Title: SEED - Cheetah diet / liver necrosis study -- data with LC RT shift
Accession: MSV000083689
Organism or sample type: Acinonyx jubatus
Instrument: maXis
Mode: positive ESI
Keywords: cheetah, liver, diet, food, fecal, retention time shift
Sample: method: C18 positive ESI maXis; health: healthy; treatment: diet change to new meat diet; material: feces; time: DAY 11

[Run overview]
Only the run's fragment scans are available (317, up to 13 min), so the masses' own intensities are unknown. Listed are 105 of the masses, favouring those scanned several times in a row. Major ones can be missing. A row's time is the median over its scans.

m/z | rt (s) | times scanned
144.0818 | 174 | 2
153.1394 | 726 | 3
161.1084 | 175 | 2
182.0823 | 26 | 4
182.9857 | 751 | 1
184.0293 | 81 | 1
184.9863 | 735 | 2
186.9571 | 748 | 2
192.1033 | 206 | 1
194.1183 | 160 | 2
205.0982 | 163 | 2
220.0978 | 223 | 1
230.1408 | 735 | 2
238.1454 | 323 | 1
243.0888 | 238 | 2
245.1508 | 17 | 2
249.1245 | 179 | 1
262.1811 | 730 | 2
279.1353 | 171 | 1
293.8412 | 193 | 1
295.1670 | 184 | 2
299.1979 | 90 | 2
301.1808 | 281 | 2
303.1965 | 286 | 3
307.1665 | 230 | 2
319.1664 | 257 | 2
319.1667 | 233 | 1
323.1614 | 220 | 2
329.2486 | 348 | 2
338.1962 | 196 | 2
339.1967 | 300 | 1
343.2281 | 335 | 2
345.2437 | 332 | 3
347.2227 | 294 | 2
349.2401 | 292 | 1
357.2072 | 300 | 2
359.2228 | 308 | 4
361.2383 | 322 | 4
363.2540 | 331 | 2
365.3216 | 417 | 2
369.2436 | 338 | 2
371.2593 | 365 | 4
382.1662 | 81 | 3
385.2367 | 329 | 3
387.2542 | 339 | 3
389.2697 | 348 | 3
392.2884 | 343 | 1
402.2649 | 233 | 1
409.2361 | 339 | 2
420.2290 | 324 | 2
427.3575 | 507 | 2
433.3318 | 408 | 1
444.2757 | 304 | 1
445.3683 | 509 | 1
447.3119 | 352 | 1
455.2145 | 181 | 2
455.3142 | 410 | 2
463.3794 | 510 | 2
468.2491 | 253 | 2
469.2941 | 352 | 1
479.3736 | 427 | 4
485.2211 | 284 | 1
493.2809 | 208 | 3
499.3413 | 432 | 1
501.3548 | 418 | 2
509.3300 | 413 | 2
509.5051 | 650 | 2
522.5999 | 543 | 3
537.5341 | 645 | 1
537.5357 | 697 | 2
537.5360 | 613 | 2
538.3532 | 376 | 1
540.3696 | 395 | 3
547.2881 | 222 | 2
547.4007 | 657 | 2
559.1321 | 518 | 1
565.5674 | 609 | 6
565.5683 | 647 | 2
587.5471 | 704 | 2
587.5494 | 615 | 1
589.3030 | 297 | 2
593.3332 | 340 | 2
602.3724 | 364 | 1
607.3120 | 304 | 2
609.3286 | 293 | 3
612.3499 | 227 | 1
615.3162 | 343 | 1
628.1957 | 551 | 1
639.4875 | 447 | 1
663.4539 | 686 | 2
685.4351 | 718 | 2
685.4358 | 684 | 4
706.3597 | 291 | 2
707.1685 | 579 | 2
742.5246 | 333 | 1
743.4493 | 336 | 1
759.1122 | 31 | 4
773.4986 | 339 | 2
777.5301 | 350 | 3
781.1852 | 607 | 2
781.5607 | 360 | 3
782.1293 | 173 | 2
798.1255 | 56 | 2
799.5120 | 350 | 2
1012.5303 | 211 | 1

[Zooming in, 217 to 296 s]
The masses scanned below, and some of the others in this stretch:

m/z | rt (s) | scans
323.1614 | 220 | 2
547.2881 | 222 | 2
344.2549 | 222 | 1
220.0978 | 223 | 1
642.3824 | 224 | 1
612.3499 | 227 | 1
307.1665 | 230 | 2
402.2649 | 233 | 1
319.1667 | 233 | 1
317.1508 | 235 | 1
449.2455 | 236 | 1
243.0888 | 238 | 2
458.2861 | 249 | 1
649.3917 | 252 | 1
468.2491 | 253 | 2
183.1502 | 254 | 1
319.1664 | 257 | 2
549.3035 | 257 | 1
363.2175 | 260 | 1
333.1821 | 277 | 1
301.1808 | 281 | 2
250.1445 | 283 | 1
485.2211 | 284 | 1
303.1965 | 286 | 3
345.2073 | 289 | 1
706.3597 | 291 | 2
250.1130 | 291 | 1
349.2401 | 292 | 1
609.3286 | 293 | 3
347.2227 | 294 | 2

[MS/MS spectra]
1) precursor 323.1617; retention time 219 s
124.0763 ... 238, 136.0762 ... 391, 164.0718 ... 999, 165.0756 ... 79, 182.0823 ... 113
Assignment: Tentative composition C16H23N2O5+.
Assigned peaks:
- 124.0763 = C7H10NO+ loss of C9H13NO4
- 136.0762 = C8H10NO+ loss of C8H13NO4
- 164.0718 = C9H10NO2+ loss of C7H13NO3
- 182.0823 = C9H12NO3+ loss of C7H11NO2

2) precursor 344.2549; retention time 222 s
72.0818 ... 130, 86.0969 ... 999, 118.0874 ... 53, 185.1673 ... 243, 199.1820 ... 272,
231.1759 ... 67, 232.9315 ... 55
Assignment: [M+H]+ of C17H33N3O4; a weak lead is Leu-Leu-Val, CC(C)CC(N)C(=O)NC(CC(C)C)C(=O)NC(C(=O)O)C(C)C or something close to it.
Assigned peaks:
- 72.0818 = C4H10N+
- 86.0969 = C5H12N+
- 118.0874 = C5H12NO2+
- 185.1673 = C10H21N2O+ loss of C7H13NO3
- 199.1820 = C11H23N2O+ loss of C6H11NO3
- 231.1759 = C16H23O+

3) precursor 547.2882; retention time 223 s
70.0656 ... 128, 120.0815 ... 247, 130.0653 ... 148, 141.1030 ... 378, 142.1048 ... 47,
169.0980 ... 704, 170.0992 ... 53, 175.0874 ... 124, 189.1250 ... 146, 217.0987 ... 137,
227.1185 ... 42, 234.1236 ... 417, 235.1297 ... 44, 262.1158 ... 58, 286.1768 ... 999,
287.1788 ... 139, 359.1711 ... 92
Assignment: Likely formula C26H38N6O7 ([M+H]+, ion C26H39N6O7+). Likely class: Polypeptides.
Chance of each structure for C26H38N6O7 [M+H]+:
- CC(NC(=O)C1CCCN1C(=O)C(Cc1ccccc1)NC(=O)C(N)CC(N)=O)C(=O)NC(C(=O)O)C(C)C (in silico) 0.23
- none of these 0.77
Assigned peaks:
- 70.0656 = C4H8N+
- 120.0815 = C8H10N+
- 130.0653 = C9H8N+
- 141.1030 = C7H13N2O+
- 169.0980 = C8H13N2O2+
- 175.0874 = C10H11N2O+
- 189.1250 = C8H17N2O3+
- 217.0987 = C12H13N2O2+
- 227.1185 = C14H15N2O+
- 262.1158 = C8H16N5O5+

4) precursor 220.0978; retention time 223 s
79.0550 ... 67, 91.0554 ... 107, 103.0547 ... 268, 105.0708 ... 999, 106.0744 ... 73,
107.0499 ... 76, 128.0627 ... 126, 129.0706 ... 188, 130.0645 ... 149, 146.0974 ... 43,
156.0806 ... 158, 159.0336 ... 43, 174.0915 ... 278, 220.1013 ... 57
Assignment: Composition C12H14NO3+; not identified further.
Assigned peaks:
- 79.0550 = C6H7+ loss of C6H7NO3
- 91.0554 = C7H7+ loss of C5H7NO3
- 103.0547 = C8H7+ loss of C4H7NO3
- 105.0708 = C8H9+ loss of C4H5NO3
- 107.0499 = C7H7O+ loss of C5H7NO2
- 129.0706 = C10H9+ loss of C2H5NO3
- 130.0645 = C9H8N+ loss of C3H6O3
- 146.0974 = C10H12N+ loss of C2H2O3
- 156.0806 = C11H10N+ loss of CH2O2 + H2O
- 174.0915 = C11H12NO+ loss of CH2O2

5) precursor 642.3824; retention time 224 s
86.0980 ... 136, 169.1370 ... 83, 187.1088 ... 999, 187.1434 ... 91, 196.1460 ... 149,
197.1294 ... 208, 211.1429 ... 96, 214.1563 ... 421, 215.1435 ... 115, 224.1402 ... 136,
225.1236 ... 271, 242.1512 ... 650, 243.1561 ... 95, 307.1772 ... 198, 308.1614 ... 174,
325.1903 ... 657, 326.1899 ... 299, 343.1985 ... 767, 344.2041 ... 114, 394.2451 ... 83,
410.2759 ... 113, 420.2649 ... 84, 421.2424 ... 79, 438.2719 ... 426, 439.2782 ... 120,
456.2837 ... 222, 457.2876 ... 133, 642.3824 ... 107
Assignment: Likely formula C29H51N7O9 ([M+H]+, ion C29H52N7O9+).
Assigned peaks:
- 86.0980 = C5H12N+
- 187.1088 = C8H15N2O3+
- 196.1460 = C10H18N3O+
- 197.1294 = C10H17N2O2+
- 211.1429 = C6H19N4O4+
- 214.1563 = C10H20N3O2+
- 215.1435 = C15H19O+
- 224.1402 = C11H18N3O2+
- 242.1512 = C11H20N3O3+
- 457.2876 = C18H41N4O9+ loss of C11H11N3
- 642.3824 = precursor

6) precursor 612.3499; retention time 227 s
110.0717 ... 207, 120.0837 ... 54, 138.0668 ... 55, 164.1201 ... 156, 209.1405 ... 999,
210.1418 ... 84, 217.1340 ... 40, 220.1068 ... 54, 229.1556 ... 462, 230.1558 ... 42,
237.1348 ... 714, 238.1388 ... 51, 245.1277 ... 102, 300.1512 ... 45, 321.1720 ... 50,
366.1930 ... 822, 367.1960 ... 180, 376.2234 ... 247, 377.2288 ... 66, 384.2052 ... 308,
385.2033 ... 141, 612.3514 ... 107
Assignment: Likely formula C31H45N7O6 ([M+H]+, ion C31H46N7O6+).
Assigned peaks:
- 110.0717 = C5H8N3+
- 138.0668 = C6H8N3O+
- 164.1201 = C9H14N3+
- 217.1340 = C13H17N2O+
- 229.1556 = C11H21N2O3+
- 230.1558 = C15H20NO+
- 300.1512 = C20H18N3+
- 612.3514 = precursor

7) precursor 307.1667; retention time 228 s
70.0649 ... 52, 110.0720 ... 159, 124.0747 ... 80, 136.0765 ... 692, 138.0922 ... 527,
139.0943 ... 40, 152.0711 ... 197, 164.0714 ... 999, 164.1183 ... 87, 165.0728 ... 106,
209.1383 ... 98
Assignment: Composition C16H23N2O4+; not identified further. A better scan would help confirm this.
Assigned peaks:
- 70.0649 = C4H8N+
- 136.0765 = C8H10NO+ loss of C8H13NO3
- 138.0922 = C8H12NO+ loss of C8H11NO3
- 152.0711 = C8H10NO2+ loss of C8H13NO2
- 164.0714 = C9H10NO2+ loss of C7H13NO2

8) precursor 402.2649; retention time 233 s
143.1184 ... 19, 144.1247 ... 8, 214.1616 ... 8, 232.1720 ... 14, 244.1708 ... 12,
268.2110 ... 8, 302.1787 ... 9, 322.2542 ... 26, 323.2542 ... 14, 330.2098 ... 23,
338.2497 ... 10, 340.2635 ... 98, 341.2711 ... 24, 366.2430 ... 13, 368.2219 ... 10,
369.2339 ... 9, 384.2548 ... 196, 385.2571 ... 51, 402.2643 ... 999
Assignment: Likely formula C24H35NO4 ([M+H]+, ion C24H36NO4+).
Assigned peaks:
- 214.1616 = C15H20N+ loss of C9H16O4
- 232.1720 = C15H22NO+ loss of C9H14O3
- 244.1708 = C16H22NO+ loss of C8H14O3
- 302.1787 = C18H24NO3+ loss of C6H12O
- 322.2542 = C23H32N+ loss of CH4O4
- 330.2098 = C20H28NO3+ loss of C4H8O
- 338.2497 = C23H32NO+ loss of CH2O2 + H2O
- 366.2430 = C24H32NO2+ loss of 2 H2O
- 368.2219 = C23H30NO3+
- 384.2548 = C24H34NO3+ loss of H2O
- 402.2643 = precursor

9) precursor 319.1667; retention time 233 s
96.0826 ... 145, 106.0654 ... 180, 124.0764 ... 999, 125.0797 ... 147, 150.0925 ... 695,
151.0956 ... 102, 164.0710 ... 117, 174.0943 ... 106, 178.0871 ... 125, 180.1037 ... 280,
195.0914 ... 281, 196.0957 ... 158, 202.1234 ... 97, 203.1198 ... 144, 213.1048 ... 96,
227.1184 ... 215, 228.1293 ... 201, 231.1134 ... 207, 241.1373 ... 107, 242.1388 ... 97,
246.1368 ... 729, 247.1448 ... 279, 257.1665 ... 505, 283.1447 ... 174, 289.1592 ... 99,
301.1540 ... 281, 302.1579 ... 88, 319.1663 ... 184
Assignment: Tentative composition C17H23N2O4+.
Assigned peaks:
- 96.0826 = C6H10N+
- 106.0654 = C7H8N+
- 124.0764 = C7H10NO+ loss of C10H13NO3
- 150.0925 = C9H12NO+ loss of C8H11NO3
- 164.0710 = C9H10NO2+ loss of C8H13NO2
- 178.0871 = C10H12NO2+ loss of C7H11NO2
- 180.1037 = C10H14NO2+ loss of C7H9NO2
- 202.1234 = C13H16NO+ loss of C4H7NO3
- 203.1198 = C12H15N2O+ loss of C5H8O3
- 213.1048 = C13H13N2O+ loss of C4H10O3
- 227.1184 = C14H15N2O+ loss of C3H8O3
- 231.1134 = C13H15N2O2+ loss of C4H8O2
- 241.1373 = C15H17N2O+ loss of C2H6O3
- 242.1388 = C12H20NO4+ loss of C5H3N
- 247.1448 = C14H19N2O2+ loss of C3H4O2
- 257.1665 = C16H21N2O+ loss of CH2O3
- 283.1447 = C17H19N2O2+ loss of 2 H2O
- 289.1592 = C16H21N2O3+ loss of CH2O
- 301.1540 = C17H21N2O3+ loss of H2O
- 319.1663 = precursor

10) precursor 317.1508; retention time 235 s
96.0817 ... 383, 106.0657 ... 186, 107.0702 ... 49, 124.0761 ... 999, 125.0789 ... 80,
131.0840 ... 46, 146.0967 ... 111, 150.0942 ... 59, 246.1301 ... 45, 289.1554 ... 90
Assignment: Likely formula C17H20N2O4 ([M+H]+, ion C17H21N2O4+).
Assigned peaks:
- 96.0817 = C6H10N+
- 106.0657 = C7H8N+
- 124.0761 = C7H10NO+ loss of C10H11NO3
- 131.0840 = C5H11N2O2+ loss of C12H10O2
- 146.0967 = C10H12N+ loss of C7H9NO4
- 289.1554 = C16H21N2O3+ loss of CO

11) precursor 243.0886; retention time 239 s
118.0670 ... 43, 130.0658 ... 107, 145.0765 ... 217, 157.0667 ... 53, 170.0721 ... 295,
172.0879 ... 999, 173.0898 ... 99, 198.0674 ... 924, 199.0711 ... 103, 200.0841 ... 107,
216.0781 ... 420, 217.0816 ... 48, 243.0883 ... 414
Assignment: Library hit: lumichrome; C12H10N4O2; [M+H]+; Cc1cc2nc3[nH]c(=O)[nH]c(=O)c3nc2cc1C. A positional isomer or stereoisomer could give the same spectrum.
Assigned peaks:
- 118.0670 = C8H8N+ loss of C4H3N3O2
- 130.0658 = C9H8N+ loss of C3H3N3O2
- 145.0765 = C9H9N2+ loss of C3H2N2O2
- 170.0721 = C10H8N3+ loss of C2H3NO2
- 172.0879 = C10H10N3+ loss of C2HNO2
- 198.0674 = C11H8N3O+ loss of CH3NO
- 200.0841 = C11H10N3O+ loss of HNCO
- 216.0781 = C11H10N3O2+ loss of HCN
- 243.0883 = precursor

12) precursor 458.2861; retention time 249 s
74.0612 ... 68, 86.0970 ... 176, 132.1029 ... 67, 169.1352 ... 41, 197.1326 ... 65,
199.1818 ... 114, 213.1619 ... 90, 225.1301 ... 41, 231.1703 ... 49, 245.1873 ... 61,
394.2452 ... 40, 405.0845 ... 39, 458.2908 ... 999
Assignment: By mass alone: 86.0970 C5H12N+, 74.0612 C3H8NO+. Often a marker: 86.0970 (leucine or isoleucine immonium); isomers are possible. Tentative formulas, best first: C22H40N3O7+, score 0.09. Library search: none.

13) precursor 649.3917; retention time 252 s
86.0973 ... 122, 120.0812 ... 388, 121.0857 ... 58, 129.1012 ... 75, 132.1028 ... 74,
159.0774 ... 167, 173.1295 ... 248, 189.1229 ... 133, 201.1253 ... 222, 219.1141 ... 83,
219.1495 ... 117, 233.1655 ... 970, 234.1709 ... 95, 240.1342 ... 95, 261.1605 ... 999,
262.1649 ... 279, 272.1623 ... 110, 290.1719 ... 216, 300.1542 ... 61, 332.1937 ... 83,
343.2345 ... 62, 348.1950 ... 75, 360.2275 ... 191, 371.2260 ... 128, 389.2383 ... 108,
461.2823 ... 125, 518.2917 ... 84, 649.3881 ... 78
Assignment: Likely formula C32H52N6O8 ([M+H]+, ion C32H53N6O8+).
Assigned peaks:
- 86.0973 = C5H12N+
- 120.0812 = C8H10N+
- 132.1028 = C6H14NO2+
- 159.0774 = C6H11N2O3+
- 173.1295 = C8H17N2O2+
- 201.1253 = C9H17N2O3+
- 219.1141 = C12H15N2O2+
- 219.1495 = C13H19N2O+
- 233.1655 = C14H21N2O+
- 261.1605 = C15H21N2O2+
- 272.1623 = C12H22N3O4+
- 290.1719 = C12H24N3O5+
- 332.1937 = C13H26N5O5+
- 518.2917 = C27H40N3O7+ loss of C5H13N3O

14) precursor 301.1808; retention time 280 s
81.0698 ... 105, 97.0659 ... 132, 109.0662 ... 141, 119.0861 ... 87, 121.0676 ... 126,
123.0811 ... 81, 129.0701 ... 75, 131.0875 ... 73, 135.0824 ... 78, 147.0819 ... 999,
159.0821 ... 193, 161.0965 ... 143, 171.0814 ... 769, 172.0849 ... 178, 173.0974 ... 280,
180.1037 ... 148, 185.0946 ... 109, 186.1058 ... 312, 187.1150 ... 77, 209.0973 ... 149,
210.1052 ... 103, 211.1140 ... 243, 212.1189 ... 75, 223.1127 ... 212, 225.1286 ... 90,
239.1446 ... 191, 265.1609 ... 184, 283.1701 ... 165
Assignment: Tentative composition C19H25O3+.
Chance of each structure for C19H24O3 [M+H]+:
- CC12C=CC(=O)C=C1CCC1C2C(O)CC2(C)C(=O)CCC12 0.26
- 17beta-Hydroxy-3-methoxyestra-1,3,5(10)-trien-16-one, COc1ccc2c(c1)CCC1C2CCC2(C)C(O)C(=O)CC12 0.08
- COc1ccc2c(c1)CCC1C2CCC2(C)C(O)CC3OC312 0.06
- none of these 0.60
Assigned peaks:
- 81.0698 = C6H9+
- 97.0659 = C6H9O+
- 109.0662 = C7H9O+ loss of C12H16O2
- 119.0861 = C9H11+ loss of C10H14O3
- 123.0811 = C8H11O+ loss of C11H14O2
- 129.0701 = C10H9+ loss of C9H16O3
- 131.0875 = C10H11+ loss of C9H14O3
- 135.0824 = C9H11O+ loss of C10H14O2
- 147.0819 = C10H11O+ loss of C9H14O2
- 159.0821 = C11H11O+ loss of C8H14O2
- 161.0965 = C11H13O+ loss of C8H12O2
- 171.0814 = C12H11O+ loss of C7H14O2
- 173.0974 = C12H13O+ loss of C7H12O2
- 211.1140 = C15H15O+ loss of C4H10O2
- 223.1127 = C16H15O+
- 225.1286 = C16H17O+ loss of C3H8O2
- 239.1446 = C17H19O+ loss of C2H6O2
- 265.1609 = C19H21O+ loss of 2 H2O
- 283.1701 = C19H23O2+ loss of H2O

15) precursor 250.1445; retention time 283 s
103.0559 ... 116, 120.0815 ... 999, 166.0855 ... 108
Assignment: Composition C14H20NO3+; not identified further.
Assigned peaks:
- 103.0559 = C8H7+ loss of C6H13NO3
- 120.0815 = C8H10N+ loss of C6H10O3

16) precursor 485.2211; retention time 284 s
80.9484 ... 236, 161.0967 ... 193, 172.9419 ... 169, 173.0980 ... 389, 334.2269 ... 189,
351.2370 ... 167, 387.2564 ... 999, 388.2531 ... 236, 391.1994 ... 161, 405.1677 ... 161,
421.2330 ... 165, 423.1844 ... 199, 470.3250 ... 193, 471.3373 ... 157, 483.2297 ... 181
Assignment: Likely formula C24H36O8S ([M+H]+, ion C24H37O8S+). A better scan would help confirm this.
Assigned peaks:
- 161.0967 = C11H13O+
- 173.0980 = C12H13O+
- 387.2564 = C24H35O4+ loss of H2O4S
- 391.1994 = C22H31O4S+ loss of C2H6O4
- 423.1844 = C22H31O6S+ loss of C2H6O2

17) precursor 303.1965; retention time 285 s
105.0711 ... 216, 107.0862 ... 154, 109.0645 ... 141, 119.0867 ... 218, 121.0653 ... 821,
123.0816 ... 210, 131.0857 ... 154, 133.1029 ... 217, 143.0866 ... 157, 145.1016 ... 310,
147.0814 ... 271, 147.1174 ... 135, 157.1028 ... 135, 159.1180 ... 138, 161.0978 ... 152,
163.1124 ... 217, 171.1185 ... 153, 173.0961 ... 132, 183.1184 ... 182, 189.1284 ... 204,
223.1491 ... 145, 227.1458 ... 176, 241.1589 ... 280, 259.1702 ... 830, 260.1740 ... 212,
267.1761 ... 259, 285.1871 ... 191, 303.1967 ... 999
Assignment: Likely formula C19H26O3 ([M+H]+, ion C19H27O3+). Likely class: Steroids and steroid derivatives.
Chance of each structure for C19H26O3 [M+H]+:
- 11-Ketotestosterone, CC12CCC(=O)C=C1CCC1C2C(=O)CC2(C)C(O)CCC12 0.47
- CC12CC(=O)C3C4CCC(=O)CC4=CCC3(C)C1CCC2O 0.12
- CC(O)C12CCC3C4CCC(=O)CC4=CCC3C1CCC2=O 0.11
- CC1CC(=O)C2C(CCC3=CC(=O)CCC32C)C1CCC=O 0.09
- CC12CC(=O)CC1C1CCC3=CC(=O)CCC3(C)C1C(O)C2 0.08
- none of these 0.13
Assigned peaks:
- 105.0711 = C8H9+ loss of C11H18O3
- 107.0862 = C8H11+ loss of C11H16O3
- 109.0645 = C7H9O+ loss of C12H18O2
- 119.0867 = C9H11+ loss of C10H16O3
- 121.0653 = C8H9O+ loss of C11H18O2
- 123.0816 = C8H11O+ loss of C11H16O2
- 131.0857 = C10H11+ loss of C9H16O3
- 133.1029 = C10H13+ loss of C9H14O3
- 143.0866 = C11H11+ loss of C8H16O3
- 145.1016 = C11H13+ loss of C8H14O3
- 147.0814 = C10H11O+ loss of C9H16O2
- 147.1174 = C11H15+ loss of C8H12O3
- 157.1028 = C12H13+ loss of C7H14O3
- 159.1180 = C12H15+ loss of C7H12O3
- 161.0978 = C11H13O+ loss of C8H14O2
- 163.1124 = C11H15O+ loss of C8H12O2
- 171.1185 = C13H15+ loss of C6H12O3
- 173.0961 = C12H13O+ loss of C7H14O2
- 183.1184 = C14H15+ loss of C5H12O3
- 189.1284 = C13H17O+ loss of C6H10O2
- 223.1491 = C17H19+
- 227.1458 = C16H19O+ loss of C3H8O2
- 241.1589 = C17H21O+ loss of C2H6O2
- 259.1702 = C17H23O2+ loss of C2H4O
- 267.1761 = C19H23O+ loss of 2 H2O
- 285.1871 = C19H25O2+ loss of H2O
- 303.1967 = precursor

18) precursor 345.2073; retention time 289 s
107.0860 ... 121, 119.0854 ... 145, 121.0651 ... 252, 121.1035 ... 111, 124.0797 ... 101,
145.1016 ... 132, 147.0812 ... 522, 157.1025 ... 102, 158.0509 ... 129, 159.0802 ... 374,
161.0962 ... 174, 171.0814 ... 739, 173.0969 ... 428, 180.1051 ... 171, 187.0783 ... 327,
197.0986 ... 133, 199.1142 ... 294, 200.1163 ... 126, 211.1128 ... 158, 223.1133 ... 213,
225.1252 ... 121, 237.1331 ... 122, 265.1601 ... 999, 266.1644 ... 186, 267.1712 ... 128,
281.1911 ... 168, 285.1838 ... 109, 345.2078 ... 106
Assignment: [M+H]+ of C21H28O4; a weak lead is Deprodone, CC(=O)C1(O)CCC2C3CCC4=CC(=O)C=CC4(C)C3C(O)CC21C or something close to it.
Chance of each structure:
- Deprodone, CC(=O)C1(O)CCC2C3CCC4=CC(=O)C=CC4(C)C3C(O)CC21C as [M+H]+ 0.41
- 20beta-Dihydroprednisolone, CC12C=CC(=O)C=C1CCC1C2C(O)CC2(C)C1CCC2(O)C(O)CO as [M+H-H2O]+ 0.14
- CC(=O)C1(O)CCC2C3C(O)CC4=CC(=O)C=CC4(C)C3CCC21C as [M+H]+ 0.11
- CC(=O)C1(O)CCC2C3CC(O)C4=CC(=O)C=CC4(C)C3CCC21C as [M+H]+ 0.05
- none of these 0.29
Assigned peaks:
- 107.0860 = C8H11+
- 119.0854 = C9H11+
- 121.0651 = C8H9O+
- 121.1035 = C9H13+
- 145.1016 = C11H13+
- 147.0812 = C10H11O+ loss of C11H18O3
- 157.1025 = C12H13+ loss of C9H16O4
- 159.0802 = C11H11O+ loss of C10H18O3
- 161.0962 = C11H13O+ loss of C10H16O3
- 171.0814 = C12H11O+ loss of C9H18O3
- 173.0969 = C12H13O+ loss of C9H16O3
- 187.0783 = C12H11O2+ loss of C9H18O2
- 197.0986 = C14H13O+ loss of C7H16O3
- 199.1142 = C14H15O+ loss of C7H14O3
- 211.1128 = C15H15O+ loss of C6H14O3
- 265.1601 = C19H21O+
- 281.1911 = C20H25O+ loss of CH2O2 + H2O
- 345.2078 = precursor

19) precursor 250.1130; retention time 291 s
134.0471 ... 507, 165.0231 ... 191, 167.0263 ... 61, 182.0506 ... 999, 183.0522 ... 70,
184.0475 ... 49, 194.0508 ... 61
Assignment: Likely formula C11H15N5S ([M+H]+, ion C11H16N5S+).
Chance of each structure for C11H15N5S [M+H]+:
- N-(3-methylbut-2-enyl)-2-methylsulfanyl-7H-purin-6-amine, CSc1nc(NCC=C(C)C)c2[nH]cnc2n1 0.34
- none of these 0.66
Assigned peaks:
- 134.0471 = C5H4N5+ loss of C6H12S
- 165.0231 = C6H5N4S+ loss of C5H11N
- 182.0506 = C6H8N5S+ loss of C5H8
- 194.0508 = C7H8N5S+ loss of C4H8

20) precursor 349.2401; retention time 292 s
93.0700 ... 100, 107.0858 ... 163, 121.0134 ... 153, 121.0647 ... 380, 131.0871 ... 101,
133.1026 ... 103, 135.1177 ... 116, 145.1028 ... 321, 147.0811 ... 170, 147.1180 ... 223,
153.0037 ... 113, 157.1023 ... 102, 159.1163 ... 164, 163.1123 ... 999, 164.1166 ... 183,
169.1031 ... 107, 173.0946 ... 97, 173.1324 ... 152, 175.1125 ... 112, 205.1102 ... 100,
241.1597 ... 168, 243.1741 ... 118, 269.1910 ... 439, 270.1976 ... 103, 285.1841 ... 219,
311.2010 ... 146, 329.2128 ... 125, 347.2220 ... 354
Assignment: Composition C21H33O4+; not identified further.
Assigned peaks:
- 93.0700 = C7H9+
- 107.0858 = C8H11+
- 121.0647 = C8H9O+
- 131.0871 = C10H11+
- 133.1026 = C10H13+
- 135.1177 = C10H15+
- 145.1028 = C11H13+
- 147.0811 = C10H11O+
- 147.1180 = C11H15+
- 157.1023 = C12H13+ loss of C9H20O4
- 159.1163 = C12H15+ loss of C9H18O4
- 163.1123 = C11H15O+ loss of C10H18O3
- 169.1031 = C13H13+
- 173.1324 = C13H17+ loss of C8H16O4
- 175.1125 = C12H15O+ loss of C9H18O3
- 243.1741 = C17H23O+ loss of C4H10O3
- 269.1910 = C19H25O+
- 285.1841 = C19H25O2+

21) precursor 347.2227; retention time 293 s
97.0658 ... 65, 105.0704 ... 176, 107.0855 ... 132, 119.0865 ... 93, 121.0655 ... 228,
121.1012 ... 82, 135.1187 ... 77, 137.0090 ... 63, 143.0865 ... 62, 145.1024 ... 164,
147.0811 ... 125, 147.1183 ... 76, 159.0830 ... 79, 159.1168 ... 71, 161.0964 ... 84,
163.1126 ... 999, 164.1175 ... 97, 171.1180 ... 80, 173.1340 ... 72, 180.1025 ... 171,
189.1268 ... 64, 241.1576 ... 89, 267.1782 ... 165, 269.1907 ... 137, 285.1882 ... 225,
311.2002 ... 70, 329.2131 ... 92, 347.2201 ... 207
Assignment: Likely formula C21H30O4 ([M+H]+, ion C21H31O4+).
Assigned peaks:
- 97.0658 = C6H9O+
- 105.0704 = C8H9+
- 107.0855 = C8H11+
- 119.0865 = C9H11+
- 121.0655 = C8H9O+
- 121.1012 = C9H13+
- 135.1187 = C10H15+
- 143.0865 = C11H11+
- 145.1024 = C11H13+
- 147.0811 = C10H11O+
- 147.1183 = C11H15+
- 159.0830 = C11H11O+ loss of C10H20O3
- 159.1168 = C12H15+ loss of C9H16O4
- 161.0964 = C11H13O+ loss of C10H18O3
- 163.1126 = C11H15O+ loss of C10H16O3
- 171.1180 = C13H15+ loss of C8H16O4
- 173.1340 = C13H17+ loss of C8H14O4
- 189.1268 = C13H17O+ loss of C8H14O3
- 267.1782 = C19H23O+
- 269.1907 = C19H25O+ loss of C2H6O3
- 285.1882 = C19H25O2+ loss of C2H6O2
- 311.2002 = C21H27O2+ loss of 2 H2O
- 329.2131 = C21H29O3+ loss of H2O
- 347.2201 = precursor

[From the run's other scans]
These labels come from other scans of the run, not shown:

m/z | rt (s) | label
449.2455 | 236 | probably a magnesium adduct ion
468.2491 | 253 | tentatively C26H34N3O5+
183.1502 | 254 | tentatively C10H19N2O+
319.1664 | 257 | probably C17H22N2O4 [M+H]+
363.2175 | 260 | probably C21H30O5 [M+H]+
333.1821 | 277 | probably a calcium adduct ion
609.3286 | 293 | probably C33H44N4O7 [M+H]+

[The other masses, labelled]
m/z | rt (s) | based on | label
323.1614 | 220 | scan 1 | tentatively C16H23N2O5+
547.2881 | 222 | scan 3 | probably C26H38N6O7 [M+H]+
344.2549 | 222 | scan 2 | tentatively Leu-Leu-Val or an isomer, C17H33N3O4 [M+H]+
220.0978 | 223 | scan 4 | C12H14NO3+
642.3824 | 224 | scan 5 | probably C29H51N7O9 [M+H]+
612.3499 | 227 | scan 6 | probably C31H45N7O6 [M+H]+
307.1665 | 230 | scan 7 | probably C16H23N2O4+
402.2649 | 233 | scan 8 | probably C24H35NO4 [M+H]+
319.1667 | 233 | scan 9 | tentatively C17H23N2O4+
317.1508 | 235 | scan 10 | probably C17H20N2O4 [M+H]+
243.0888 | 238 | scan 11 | putatively lumichrome, C12H10N4O2 [M+H]+
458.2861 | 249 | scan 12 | unknown
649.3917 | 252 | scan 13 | probably C32H52N6O8 [M+H]+
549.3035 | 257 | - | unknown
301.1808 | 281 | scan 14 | tentatively C19H25O3+
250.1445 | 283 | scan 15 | C14H20NO3+
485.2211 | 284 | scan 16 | probably C24H36O8S [M+H]+
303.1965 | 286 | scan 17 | probably C19H26O3 [M+H]+
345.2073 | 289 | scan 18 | tentatively Deprodone or an isomer, C21H28O4 [M+H]+
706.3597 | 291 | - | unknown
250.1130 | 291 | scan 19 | probably C11H15N5S [M+H]+
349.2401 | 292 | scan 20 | C21H33O4+
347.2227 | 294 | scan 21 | probably C21H30O4 [M+H]+